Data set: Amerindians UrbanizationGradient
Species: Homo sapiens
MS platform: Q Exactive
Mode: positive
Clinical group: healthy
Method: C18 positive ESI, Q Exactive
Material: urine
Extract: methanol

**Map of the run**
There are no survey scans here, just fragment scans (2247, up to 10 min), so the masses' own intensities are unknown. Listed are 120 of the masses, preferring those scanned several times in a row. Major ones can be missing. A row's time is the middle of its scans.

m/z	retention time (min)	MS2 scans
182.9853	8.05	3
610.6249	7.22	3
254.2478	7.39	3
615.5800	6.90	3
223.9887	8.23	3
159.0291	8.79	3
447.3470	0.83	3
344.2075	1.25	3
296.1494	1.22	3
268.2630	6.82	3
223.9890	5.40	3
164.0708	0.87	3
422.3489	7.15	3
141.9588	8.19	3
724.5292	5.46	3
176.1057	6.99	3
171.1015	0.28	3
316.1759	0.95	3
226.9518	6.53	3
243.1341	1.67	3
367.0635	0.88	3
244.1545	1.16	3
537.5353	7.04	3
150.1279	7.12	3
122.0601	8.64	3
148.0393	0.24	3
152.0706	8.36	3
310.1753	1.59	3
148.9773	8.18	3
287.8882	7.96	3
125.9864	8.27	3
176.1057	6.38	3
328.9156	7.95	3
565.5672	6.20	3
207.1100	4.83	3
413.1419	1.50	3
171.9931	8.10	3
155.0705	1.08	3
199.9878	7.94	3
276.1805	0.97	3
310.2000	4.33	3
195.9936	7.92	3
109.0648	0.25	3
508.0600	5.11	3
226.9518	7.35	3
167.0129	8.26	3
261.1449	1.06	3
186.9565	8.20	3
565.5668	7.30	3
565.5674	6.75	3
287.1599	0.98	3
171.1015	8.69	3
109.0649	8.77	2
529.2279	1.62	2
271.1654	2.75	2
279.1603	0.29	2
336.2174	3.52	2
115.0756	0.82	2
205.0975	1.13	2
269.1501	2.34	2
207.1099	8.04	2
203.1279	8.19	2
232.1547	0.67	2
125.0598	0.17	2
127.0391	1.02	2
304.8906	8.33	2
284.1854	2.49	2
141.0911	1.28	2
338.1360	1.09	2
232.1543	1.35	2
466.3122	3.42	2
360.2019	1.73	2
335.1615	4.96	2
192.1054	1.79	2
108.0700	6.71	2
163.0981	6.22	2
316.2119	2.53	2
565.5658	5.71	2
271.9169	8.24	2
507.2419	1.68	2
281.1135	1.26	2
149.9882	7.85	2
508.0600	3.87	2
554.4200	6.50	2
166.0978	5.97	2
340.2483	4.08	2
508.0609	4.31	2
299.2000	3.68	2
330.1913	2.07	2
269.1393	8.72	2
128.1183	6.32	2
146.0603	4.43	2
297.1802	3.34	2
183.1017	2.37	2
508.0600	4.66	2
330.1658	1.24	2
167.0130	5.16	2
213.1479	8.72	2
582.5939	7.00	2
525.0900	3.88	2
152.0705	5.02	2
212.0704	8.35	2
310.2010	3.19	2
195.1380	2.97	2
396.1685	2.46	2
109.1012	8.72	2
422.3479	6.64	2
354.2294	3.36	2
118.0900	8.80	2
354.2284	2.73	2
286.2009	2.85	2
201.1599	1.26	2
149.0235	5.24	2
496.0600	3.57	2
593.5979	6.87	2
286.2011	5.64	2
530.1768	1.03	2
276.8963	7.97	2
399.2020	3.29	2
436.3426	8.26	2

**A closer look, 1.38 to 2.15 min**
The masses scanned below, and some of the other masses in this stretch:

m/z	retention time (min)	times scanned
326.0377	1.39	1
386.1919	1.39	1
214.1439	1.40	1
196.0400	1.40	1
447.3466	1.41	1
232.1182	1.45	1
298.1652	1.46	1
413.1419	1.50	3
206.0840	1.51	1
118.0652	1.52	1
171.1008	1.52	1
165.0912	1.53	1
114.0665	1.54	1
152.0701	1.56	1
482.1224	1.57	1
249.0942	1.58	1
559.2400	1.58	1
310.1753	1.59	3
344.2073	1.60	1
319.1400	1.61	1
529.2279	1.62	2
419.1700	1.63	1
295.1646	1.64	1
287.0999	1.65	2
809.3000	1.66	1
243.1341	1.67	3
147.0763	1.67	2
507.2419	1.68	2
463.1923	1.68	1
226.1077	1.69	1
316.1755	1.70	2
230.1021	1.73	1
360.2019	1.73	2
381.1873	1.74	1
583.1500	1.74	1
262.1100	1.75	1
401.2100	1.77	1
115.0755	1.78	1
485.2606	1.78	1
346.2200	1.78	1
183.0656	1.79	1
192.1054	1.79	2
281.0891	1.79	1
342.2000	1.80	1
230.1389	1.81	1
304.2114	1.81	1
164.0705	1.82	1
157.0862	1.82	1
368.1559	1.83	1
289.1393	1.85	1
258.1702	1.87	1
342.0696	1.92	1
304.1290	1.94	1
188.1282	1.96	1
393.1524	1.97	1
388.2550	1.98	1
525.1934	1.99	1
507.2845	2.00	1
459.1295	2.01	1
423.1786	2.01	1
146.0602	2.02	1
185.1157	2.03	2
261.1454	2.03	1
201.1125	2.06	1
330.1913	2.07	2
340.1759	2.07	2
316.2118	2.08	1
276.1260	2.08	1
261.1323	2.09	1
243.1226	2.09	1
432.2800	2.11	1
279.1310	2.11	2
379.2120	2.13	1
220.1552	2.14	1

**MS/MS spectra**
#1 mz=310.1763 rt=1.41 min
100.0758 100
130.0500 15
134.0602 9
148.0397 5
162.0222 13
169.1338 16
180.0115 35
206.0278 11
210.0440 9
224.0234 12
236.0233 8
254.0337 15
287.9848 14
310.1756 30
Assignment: Likely formula C15H20N2O4 ([M+NH4]+, ion C15H24N3O4+). Class: Carboxylic acids and derivatives. This scan alone may not settle the call.
Peak assignments: 310.1756 C15H24N3O4+ precursor | 169.1338 C9H17N2O+ (C6H7NO3 lost) | 148.0397 C8H6NO2+ (C7H18N2O2 lost) | 134.0602 C8H8NO+ (C7H16N2O3 lost) | 130.0500 C5H8NO3+ (C10H16N2O lost) | 100.0758 C5H10NO+
Candidates for C15H20N2O4 [M+NH4]+, with the chance of each: Phenyl-butyryl-glutamine, NC(=O)CCC(NC(=O)CCCc1ccccc1)C(=O)O: 11% | other: 89%

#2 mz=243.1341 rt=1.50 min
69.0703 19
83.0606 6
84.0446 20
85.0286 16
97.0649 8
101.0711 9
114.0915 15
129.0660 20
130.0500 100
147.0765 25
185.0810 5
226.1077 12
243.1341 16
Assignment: Likely formula C11H18N2O4 ([M+H]+, ion C11H19N2O4+). Class: Carboxylic acids and derivatives.
Peak assignments: 243.1341 C11H19N2O4+ precursor | 226.1077 C11H16NO4+ (NH3 lost) | 185.0810 C9H13O4+ (C2H6N2 lost) | 147.0765 C5H11N2O3+ (C6H8O lost) | 130.0500 C5H8NO3+ (C6H11NO lost) | 129.0660 C5H9N2O2+ (C6H10O2 lost) | 114.0915 C6H12NO+ (C5H7NO3 lost) | 101.0711 C4H9N2O+ (C7H10O3 lost) | 97.0649 C6H9O+ (C5H10N2O3 lost) | 85.0286 C4H5O2+ (C7H14N2O2 lost) | 84.0446 C4H6NO+ (C7H13NO3 lost) | 83.0606 C4H7N2+ (C7H12O4 lost) | 69.0703 C5H9+ (C6H10N2O4 lost)

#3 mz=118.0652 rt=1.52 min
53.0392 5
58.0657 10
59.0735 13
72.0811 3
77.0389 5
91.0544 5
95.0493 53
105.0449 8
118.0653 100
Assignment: Composition C8H8N+; not identified further.

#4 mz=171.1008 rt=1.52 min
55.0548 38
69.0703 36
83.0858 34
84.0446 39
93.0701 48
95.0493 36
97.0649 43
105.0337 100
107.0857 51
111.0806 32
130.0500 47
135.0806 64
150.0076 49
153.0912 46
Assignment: Likely formula C9H14O3 ([M+H]+, ion C9H15O3+).
Peak assignments: 153.0912 C9H13O2+ (H2O lost) | 135.0806 C9H11O+ (2 H2O lost) | 111.0806 C7H11O+ (C2H4O2 lost) | 107.0857 C8H11+ (CH2O2 + H2O lost) | 105.0337 C7H5O+ | 97.0649 C6H9O+ (C3H6O2 lost) | 95.0493 C6H7O+ (C3H8O2 lost) | 93.0701 C7H9+ (C2H6O3 lost) | 83.0858 C6H11+ (C3H4O3 lost) | 69.0703 C5H9+ (C4H6O3 lost) | 55.0548 C4H7+ (C5H8O3 lost)

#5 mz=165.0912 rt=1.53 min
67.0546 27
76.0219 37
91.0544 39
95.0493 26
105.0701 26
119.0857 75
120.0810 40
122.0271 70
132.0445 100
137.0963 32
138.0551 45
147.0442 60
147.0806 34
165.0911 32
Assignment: Mass differences fit H2O to 147.0806, CO to 137.0963, CH2O2 to 119.0857, C2H4O2 to 105.0701. Low-mass fragments fit 137.0963 C9H13O+, 120.0810 C8H10N+, 119.0857 C9H11+, 105.0701 C8H9+, 95.0493 C6H7O+, 91.0544 C7H7+, 67.0546 C5H7+. Formula: undetermined. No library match.

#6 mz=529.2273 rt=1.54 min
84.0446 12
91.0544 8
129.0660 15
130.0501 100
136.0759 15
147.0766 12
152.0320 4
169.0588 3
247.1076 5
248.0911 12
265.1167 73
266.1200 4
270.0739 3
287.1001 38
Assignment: Tentative composition C26H33N4O8+.
Peak assignments: 248.0911 C13H14NO4+ | 247.1076 C13H15N2O3+ | 147.0766 C5H11N2O3+ | 136.0759 C8H10NO+ | 130.0501 C5H8NO3+ | 129.0660 C5H9N2O2+ | 91.0544 C7H7+ | 84.0446 C4H6NO+

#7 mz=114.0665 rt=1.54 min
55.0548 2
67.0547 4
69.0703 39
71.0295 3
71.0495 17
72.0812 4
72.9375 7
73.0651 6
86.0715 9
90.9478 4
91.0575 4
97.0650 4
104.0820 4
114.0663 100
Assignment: Tentative composition C4H8N3O+. This spectrum alone may not be enough to confirm it.

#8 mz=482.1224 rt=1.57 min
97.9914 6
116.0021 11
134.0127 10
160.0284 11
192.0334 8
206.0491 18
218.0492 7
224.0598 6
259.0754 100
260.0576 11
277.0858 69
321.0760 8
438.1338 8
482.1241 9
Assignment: Tentative formulas, best first: C21H25NO10P+, score 0.64. If C21H25NO10P+: fragments: 438.1338 C20H25NO8P+, 321.0760 C19H13O5+, 277.0858 C18H13O3+, 259.0754 C18H11O2+. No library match.

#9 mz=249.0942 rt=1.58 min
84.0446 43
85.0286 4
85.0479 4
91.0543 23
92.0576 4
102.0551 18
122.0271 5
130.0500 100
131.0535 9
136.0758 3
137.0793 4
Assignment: Low-mass fragments fit 130.0500 C5H8NO3+, 102.0551 C4H8NO2+, 91.0543 C7H7+, 84.0446 C4H6NO+. Formula: undetermined. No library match.

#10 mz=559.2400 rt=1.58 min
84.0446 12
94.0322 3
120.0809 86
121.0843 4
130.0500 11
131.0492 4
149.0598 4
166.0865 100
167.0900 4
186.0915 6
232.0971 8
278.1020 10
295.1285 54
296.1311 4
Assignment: Low-mass fragments fit 130.0500 C5H8NO3+, 120.0809 C8H10N+, 84.0446 C4H6NO+. Tentative formulas, best first: C27H35N4O9+, score 0.08. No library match.

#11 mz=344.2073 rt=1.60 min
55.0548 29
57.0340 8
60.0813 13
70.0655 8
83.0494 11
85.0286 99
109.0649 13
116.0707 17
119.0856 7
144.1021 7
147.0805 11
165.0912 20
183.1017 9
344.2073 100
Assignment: Level 3: CAR 10:2;O2 | C17H29NO6 | [M+H]+.
Peak assignments: 344.2073 C17H30NO6+ precursor | 183.1017 C10H15O3+ (C7H15NO3 lost) | 165.0912 C10H13O2+ (C7H17NO4 lost) | 147.0805 C10H11O+ | 144.1021 C7H14NO2+ | 119.0856 C9H11+ | 116.0707 C5H10NO2+ | 109.0649 C7H9O+ | 85.0286 C4H5O2+ | 83.0494 C5H7O+ | 70.0655 C4H8N+ | 60.0813 C3H10N+ | 57.0340 C3H5O+ | 55.0548 C4H7+

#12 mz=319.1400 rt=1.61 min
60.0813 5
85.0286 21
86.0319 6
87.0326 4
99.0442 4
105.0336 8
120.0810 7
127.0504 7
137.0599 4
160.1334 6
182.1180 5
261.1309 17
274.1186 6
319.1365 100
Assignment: Mass differences fit CH3NO to 274.1186. Low-mass fragments fit 160.1334 C8H18NO2+, 127.0504 C5H7N2O2+, 120.0810 C8H10N+, 99.0442 C5H7O2+, 85.0286 C4H5O2+, 60.0813 C3H10N+. Formula: undetermined. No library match.

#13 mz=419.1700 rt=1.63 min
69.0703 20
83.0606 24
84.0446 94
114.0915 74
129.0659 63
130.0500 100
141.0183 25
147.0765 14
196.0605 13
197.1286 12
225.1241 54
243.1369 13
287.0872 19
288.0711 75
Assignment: Mass differences fit C6H8O6 to 243.1369. Low-mass fragments fit 147.0765 C5H11N2O3+, 130.0500 C5H8NO3+, 129.0659 C5H9N2O2+, 114.0915 C6H12NO+, 84.0446 C4H6NO+, 83.0606 C4H7N2+, 69.0703 C5H9+. Formula: undetermined. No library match.

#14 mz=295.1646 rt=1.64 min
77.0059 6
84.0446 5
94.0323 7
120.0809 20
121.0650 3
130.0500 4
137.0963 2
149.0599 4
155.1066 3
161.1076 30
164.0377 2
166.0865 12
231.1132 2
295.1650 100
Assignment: Likely formula C15H22N2O4 ([M+H]+, ion C15H23N2O4+). This scan alone may not settle the call.
Peak assignments: 295.1650 C15H23N2O4+ precursor | 231.1132 C13H15N2O2+ | 166.0865 C9H12NO2+ (C6H11NO2 lost) | 161.1076 C10H13N2+ (C5H10O4 lost) | 155.1066 C9H15O2+ (C6H8N2O2 lost) | 149.0599 C9H9O2+ (C6H14N2O2 lost) | 137.0963 C9H13O+ (C6H10N2O3 lost) | 130.0500 C5H8NO3+ (C10H15NO lost) | 121.0650 C8H9O+ (C7H14N2O3 lost) | 120.0809 C8H10N+ (C7H13NO4 lost) | 84.0446 C4H6NO+
Candidates for C15H22N2O4 [M+H]+, with the chance of each: H-Tyr-Ile-OH, CCC(C)C(NC(=O)C(N)Cc1ccc(O)cc1)C(=O)O: 11% | H-Tyr-Leu-OH, CC(C)CC(NC(=O)C(N)Cc1ccc(O)cc1)C(=O)O: 6% | other: 83%

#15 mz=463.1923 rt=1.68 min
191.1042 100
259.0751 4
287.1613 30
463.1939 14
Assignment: [M+H]+ of C20H26N6O7; a weak lead is abacavir 5'-glucuronide, Nc1nc(NC2CC2)c2ncn(C3C=CC(COC4OC(C(=O)O)C(O)C(O)C4O)C3)c2n1 or something close to it. Class: Purine nucleosides.
Peak assignments: 463.1939 C20H27N6O7+ precursor | 287.1613 C14H19N6O+ (C6H8O6 lost) | 191.1042 C8H11N6+

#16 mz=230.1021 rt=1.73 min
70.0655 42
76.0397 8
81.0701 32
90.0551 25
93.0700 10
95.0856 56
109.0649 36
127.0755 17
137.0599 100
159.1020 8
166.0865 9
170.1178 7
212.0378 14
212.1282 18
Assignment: Tentatively the lipid FA 8:2;O2 amide of glycine (C10H15NO5, [M+H]+).
Peak assignments: 166.0865 C9H12NO2+ (CH2O2 + H2O lost) | 159.1020 C8H15O3+ (C2HNO2 lost) | 137.0599 C8H9O2+ (C2H7NO3 lost) | 127.0755 C7H11O2+ (C3H5NO3 lost) | 109.0649 C7H9O+ (C3H7NO4 lost) | 95.0856 C7H11+ (C3H5NO5 lost) | 93.0700 C7H9+ (C3H7NO5 lost) | 90.0551 C3H8NO2+ (C7H8O3 lost) | 81.0701 C6H9+ (C4H7NO5 lost) | 76.0397 C2H6NO2+ (C8H10O3 lost) | 70.0655 C4H8N+ (C6H8O5 lost)

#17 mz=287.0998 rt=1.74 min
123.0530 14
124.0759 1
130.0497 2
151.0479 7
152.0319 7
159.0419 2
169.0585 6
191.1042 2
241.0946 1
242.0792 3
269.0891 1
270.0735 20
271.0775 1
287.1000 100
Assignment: C13H16N2O4, seen as [M+Na]+. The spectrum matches Phenylacetylglutamine, NC(=O)CCC(NC(=O)Cc1ccccc1)C(=O)O (MSI level 2). Belongs to Carboxylic acids and derivatives.
Peak assignments: 287.1000 C13H16N2NaO4+ precursor | 270.0735 C13H13NNaO4+ (NH3 lost) | 169.0585 C5H10N2NaO3+ (C8H6O lost) | 152.0319 C5H7NNaO3+ (C8H9NO lost) | 151.0479 C5H8N2NaO2+ (C8H8O2 lost) | 123.0530 C4H8N2NaO+ (C9H8O3 lost)

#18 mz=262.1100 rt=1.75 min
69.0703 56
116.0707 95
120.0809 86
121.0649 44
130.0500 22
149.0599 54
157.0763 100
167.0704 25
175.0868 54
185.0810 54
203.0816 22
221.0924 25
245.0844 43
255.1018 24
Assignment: Tentative composition C11H20NO4S+. This scan alone may not settle the call.
Peak assignments: 245.0844 C11H17O4S+ (NH3 lost) | 185.0810 C9H13O4+ (C2H7NS lost) | 167.0704 C9H11O3+ | 149.0599 C9H9O2+ | 130.0500 C5H8NO3+ (C6H12OS lost) | 121.0649 C8H9O+ | 120.0809 C8H10N+ | 116.0707 C5H10NO2+ (C6H10O2S lost) | 69.0703 C5H9+ (C6H11NO4S lost)

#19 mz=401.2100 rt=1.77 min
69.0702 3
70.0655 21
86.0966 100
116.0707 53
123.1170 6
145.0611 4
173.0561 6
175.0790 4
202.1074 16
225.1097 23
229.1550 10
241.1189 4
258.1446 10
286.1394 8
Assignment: Low-mass fragments fit 173.0561 C6H9N2O4+, 123.1170 C9H15+, 116.0707 C5H10NO2+, 86.0966 C5H12N+, 70.0655 C4H8N+. Formula: undetermined. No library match.

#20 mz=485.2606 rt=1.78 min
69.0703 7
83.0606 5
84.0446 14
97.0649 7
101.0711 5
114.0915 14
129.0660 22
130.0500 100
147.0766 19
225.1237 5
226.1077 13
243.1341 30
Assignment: Tentative composition C22H37N4O8+.
Peak assignments: 243.1341 C11H19N2O4+ | 226.1077 C11H16NO4+ | 225.1237 C11H17N2O3+ | 147.0766 C5H11N2O3+ | 130.0500 C5H8NO3+ | 129.0660 C5H9N2O2+ | 114.0915 C6H12NO+ | 101.0711 C4H9N2O+ | 97.0649 C6H9O+ | 84.0446 C4H6NO+ | 83.0606 C4H7N2+ | 69.0703 C5H9+

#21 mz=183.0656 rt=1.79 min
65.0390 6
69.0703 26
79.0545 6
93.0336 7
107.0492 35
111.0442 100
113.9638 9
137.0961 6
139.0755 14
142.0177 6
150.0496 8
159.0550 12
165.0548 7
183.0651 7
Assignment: Likely formula C9H10O4 ([M+H]+, ion C9H11O4+).
Peak assignments: 183.0651 C9H11O4+ precursor | 165.0548 C9H9O3+ (H2O lost) | 139.0755 C8H11O2+ (CO2 lost) | 111.0442 C6H7O2+ (C3H4O2 lost) | 107.0492 C7H7O+ (C2H4O3 lost) | 93.0336 C6H5O+ (C3H6O3 lost) | 79.0545 C6H7+ (C3H4O4 lost) | 69.0703 C5H9+ (C4H2O4 lost) | 65.0390 C5H5+ (C4H6O4 lost)

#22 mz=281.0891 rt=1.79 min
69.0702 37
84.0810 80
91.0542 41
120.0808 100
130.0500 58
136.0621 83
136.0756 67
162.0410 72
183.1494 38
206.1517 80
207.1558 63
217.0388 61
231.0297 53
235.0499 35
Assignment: Low-mass fragments fit 136.0621 C5H6N5+, 130.0500 C5H8NO3+, 120.0808 C8H10N+, 91.0542 C7H7+, 84.0810 C5H10N+, 69.0702 C5H9+. Formula: undetermined. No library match.

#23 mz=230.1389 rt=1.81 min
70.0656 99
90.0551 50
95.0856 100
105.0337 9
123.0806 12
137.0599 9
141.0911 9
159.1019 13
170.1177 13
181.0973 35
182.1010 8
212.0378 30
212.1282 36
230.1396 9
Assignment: Likely formula C11H19NO4 ([M+H]+, ion C11H20NO4+). Class: Carboxylic acids and derivatives.
Peak assignments: 230.1396 C11H20NO4+ precursor | 212.1282 C11H18NO3+ (H2O lost) | 170.1177 C9H16NO2+ (C2H4O2 lost) | 159.1019 C8H15O3+ (C3H5NO lost) | 141.0911 C8H13O2+ (C3H7NO2 lost) | 137.0599 C8H9O2+ | 123.0806 C8H11O+ (C3H9NO3 lost) | 105.0337 C7H5O+ | 95.0856 C7H11+ (C4H9NO4 lost) | 90.0551 C3H8NO2+ (C8H12O2 lost) | 70.0656 C4H8N+ (C7H12O4 lost)

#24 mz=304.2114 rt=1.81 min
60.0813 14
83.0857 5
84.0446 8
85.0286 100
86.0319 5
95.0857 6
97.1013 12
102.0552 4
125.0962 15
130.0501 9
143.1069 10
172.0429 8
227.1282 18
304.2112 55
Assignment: acylcarnitine; CAR 8:0;O; C15H29NO5; [M+H]+.
Peak assignments: 304.2112 C15H30NO5+ precursor | 227.1282 C12H19O4+ | 143.1069 C8H15O2+ (C7H15NO3 lost) | 130.0501 C5H8NO3+ (C10H22O2 lost) | 125.0962 C8H13O+ (C7H17NO4 lost) | 102.0552 C4H8NO2+ | 97.1013 C7H13+ | 95.0857 C7H11+ | 85.0286 C4H5O2+ | 84.0446 C4H6NO+ | 83.0857 C6H11+ | 60.0813 C3H10N+

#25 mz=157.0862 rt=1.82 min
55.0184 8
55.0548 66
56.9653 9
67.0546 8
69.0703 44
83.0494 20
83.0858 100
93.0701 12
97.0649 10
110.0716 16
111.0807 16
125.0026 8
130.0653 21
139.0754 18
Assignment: Composition C8H13O3+; not identified further.
Peak assignments: 139.0754 C8H11O2+ (H2O lost) | 111.0807 C7H11O+ (CH2O2 lost) | 97.0649 C6H9O+ (C2H4O2 lost) | 93.0701 C7H9+ (CH2O2 + H2O lost) | 83.0858 C6H11+ (C2H2O3 lost) | 83.0494 C5H7O+ (C3H6O2 lost) | 69.0703 C5H9+ (C3H4O3 lost) | 67.0546 C5H7+ (C3H6O3 lost) | 55.0548 C4H7+ (C4H6O3 lost) | 55.0184 C3H3O+ (C5H10O2 lost)

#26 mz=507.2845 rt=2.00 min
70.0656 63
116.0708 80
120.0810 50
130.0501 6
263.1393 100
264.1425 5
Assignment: Low-mass fragments fit 130.0501 C5H8NO3+, 120.0810 C8H10N+, 116.0708 C5H10NO2+, 70.0656 C4H8N+. Tentative formulas, best first: C22H43N4O7S+, score 0.11. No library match.

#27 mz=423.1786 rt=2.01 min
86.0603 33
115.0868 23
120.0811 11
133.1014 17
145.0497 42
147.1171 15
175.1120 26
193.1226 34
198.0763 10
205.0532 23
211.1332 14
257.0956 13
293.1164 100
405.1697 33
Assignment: [M+H]+ of C17H30N2O8S; best candidate, uncertain: CC(C)(CO)C(O)C(=O)NCCC(=O)NCCSC(=O)CC(O)CCC(=O)O.
Peak assignments: 405.1697 C17H29N2O7S+ (H2O lost) | 293.1164 C11H21N2O5S+ (C6H10O3 lost) | 257.0956 C11H17N2O3S+ (C6H14O5 lost) | 211.1332 C12H19O3+ | 205.0532 C8H13O4S+ | 198.0763 C9H12NO4+ | 193.1226 C12H17O2+ | 175.1120 C12H15O+ | 147.1171 C11H15+ | 145.0497 C6H9O4+ | 133.1014 C10H13+ | 120.0811 C8H10N+ | 115.0868 C5H11N2O+ | 86.0603 C4H8NO+
Candidates for C17H30N2O8S [M+H]+, with the chance of each: CC(C)(CO)C(O)C(=O)NCCC(=O)NCCSC(=O)CC(O)CCC(=O)O: 64% | other: 36%

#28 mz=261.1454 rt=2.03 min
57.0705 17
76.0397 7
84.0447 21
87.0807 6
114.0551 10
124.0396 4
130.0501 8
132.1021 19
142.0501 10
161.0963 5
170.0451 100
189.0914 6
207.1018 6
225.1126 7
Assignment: Composition C11H21N2O5+; not identified further. Much of the strong signal is not assigned to this ion.

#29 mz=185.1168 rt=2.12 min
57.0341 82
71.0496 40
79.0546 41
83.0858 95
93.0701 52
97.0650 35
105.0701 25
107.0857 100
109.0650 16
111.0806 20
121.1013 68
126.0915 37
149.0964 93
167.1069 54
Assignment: Composition C10H17O3+; not identified further.
Peak assignments: 167.1069 C10H15O2+ (H2O lost) | 149.0964 C10H13O+ (2 H2O lost) | 121.1013 C9H13+ (CH2O2 + H2O lost) | 111.0806 C7H11O+ (C3H6O2 lost) | 109.0650 C7H9O+ (C3H8O2 lost) | 107.0857 C8H11+ (C2H6O3 lost) | 105.0701 C8H9+ | 97.0650 C6H9O+ (C4H8O2 lost) | 93.0701 C7H9+ (C3H8O3 lost) | 83.0858 C6H11+ (C4H6O3 lost) | 79.0546 C6H7+ (C4H10O3 lost) | 71.0496 C4H7O+ (C6H10O2 lost) | 57.0341 C3H5O+ (C7H12O2 lost)

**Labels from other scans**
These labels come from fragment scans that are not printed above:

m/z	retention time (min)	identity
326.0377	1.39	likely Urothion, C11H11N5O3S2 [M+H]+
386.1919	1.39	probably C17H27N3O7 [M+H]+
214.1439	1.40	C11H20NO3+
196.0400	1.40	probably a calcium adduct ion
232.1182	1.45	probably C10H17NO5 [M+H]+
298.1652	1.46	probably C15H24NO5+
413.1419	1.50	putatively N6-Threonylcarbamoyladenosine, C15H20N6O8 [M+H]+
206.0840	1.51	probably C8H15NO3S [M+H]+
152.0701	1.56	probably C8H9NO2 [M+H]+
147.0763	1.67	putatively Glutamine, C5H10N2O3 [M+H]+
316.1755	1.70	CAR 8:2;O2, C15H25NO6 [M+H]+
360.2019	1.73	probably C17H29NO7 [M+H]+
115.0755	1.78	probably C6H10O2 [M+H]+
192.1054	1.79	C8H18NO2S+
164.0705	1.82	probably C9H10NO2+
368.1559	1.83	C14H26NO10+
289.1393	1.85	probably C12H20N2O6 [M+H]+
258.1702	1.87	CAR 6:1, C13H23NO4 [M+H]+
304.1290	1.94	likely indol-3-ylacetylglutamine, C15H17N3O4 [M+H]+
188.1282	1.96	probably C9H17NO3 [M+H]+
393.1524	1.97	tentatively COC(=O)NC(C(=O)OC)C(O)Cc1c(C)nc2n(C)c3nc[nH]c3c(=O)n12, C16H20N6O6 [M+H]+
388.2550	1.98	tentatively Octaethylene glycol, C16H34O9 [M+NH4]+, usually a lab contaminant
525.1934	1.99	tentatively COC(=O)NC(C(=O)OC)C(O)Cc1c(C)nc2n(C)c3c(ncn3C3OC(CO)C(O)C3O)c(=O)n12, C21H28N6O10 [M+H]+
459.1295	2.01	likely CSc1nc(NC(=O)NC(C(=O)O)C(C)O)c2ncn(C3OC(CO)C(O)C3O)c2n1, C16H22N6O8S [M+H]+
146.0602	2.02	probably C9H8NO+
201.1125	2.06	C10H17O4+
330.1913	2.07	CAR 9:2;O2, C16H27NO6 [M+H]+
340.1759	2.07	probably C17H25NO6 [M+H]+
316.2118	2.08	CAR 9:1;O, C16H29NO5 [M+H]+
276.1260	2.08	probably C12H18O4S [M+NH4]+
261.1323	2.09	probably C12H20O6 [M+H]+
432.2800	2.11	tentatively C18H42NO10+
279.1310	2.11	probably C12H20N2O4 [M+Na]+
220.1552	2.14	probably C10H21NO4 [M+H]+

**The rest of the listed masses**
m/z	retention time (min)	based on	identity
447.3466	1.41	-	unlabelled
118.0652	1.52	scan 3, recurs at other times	probably C8H8N+ (perhaps background, or a peak's tail)
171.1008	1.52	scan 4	probably C9H14O3 [M+H]+
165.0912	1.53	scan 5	unlabelled
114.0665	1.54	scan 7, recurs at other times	tentatively C4H8N3O+ (perhaps background, or a peak's tail)
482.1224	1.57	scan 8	unlabelled
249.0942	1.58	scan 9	unlabelled
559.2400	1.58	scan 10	unlabelled
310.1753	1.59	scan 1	probably C15H20N2O4 [M+NH4]+
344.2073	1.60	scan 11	CAR 10:2;O2, C17H29NO6 [M+H]+
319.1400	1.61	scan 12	unlabelled
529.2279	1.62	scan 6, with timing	probably [2M+H]+ of the molecule that gives 287.0999 (putatively Phenylacetylglutamine)
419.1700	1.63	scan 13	unlabelled
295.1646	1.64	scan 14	probably C15H22N2O4 [M+H]+
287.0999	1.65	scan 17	putatively Phenylacetylglutamine, C13H16N2O4 [M+Na]+
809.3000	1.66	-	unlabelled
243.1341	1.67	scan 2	probably C11H18N2O4 [M+H]+
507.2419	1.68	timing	probably [2M+Na]+ of the molecule that gives 243.1341 (C11H18N2O4)
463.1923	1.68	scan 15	tentatively abacavir 5'-glucuronide or an isomer, C20H26N6O7 [M+H]+
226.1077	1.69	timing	probably [M+H-NH3]+ of the molecule that gives 243.1341 (C11H18N2O4)
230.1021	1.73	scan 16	tentatively FA 8:2;O2 amide of glycine, C10H15NO5 [M+H]+
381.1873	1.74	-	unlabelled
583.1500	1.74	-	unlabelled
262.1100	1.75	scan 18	tentatively C11H20NO4S+
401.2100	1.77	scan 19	unlabelled
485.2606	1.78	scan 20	tentatively C22H37N4O8+
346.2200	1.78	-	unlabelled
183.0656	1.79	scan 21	probably C9H10O4 [M+H]+
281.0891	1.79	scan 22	unlabelled
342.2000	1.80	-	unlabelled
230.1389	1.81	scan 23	probably C11H19NO4 [M+H]+
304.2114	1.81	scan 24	CAR 8:0;O, C15H29NO5 [M+H]+
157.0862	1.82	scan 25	C8H13O3+
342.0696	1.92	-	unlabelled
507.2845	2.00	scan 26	unlabelled
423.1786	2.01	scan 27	tentatively CC(C)(CO)C(O)C(=O)NCCC(=O)NCCSC(=O)CC(O)CCC(=O)O, C17H30N2O8S [M+H]+
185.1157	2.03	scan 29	C10H17O3+
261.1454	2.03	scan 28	probably C11H21N2O5+ (the spectrum may be mixed)
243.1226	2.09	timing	probably [M+H-H2O]+ of the molecule that gives 261.1323 (C12H20O6)
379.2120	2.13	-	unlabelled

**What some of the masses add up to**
- At 1.65 min, 2 masses probably come from one molecule, putatively Phenylacetylglutamine (C13H16N2O4): 287.0999 [M+Na]+ and 529.2279 [2M+H]+.
- At 1.67 min, 3 masses probably come from one molecule, C11H18N2O4: 243.1341 [M+H]+, 507.2419 [2M+Na]+ and 226.1077 [M+H-NH3]+.
- At 2.09 min, 2 masses probably come from one molecule, C12H20O6: 261.1323 [M+H]+ and 243.1226 [M+H-H2O]+.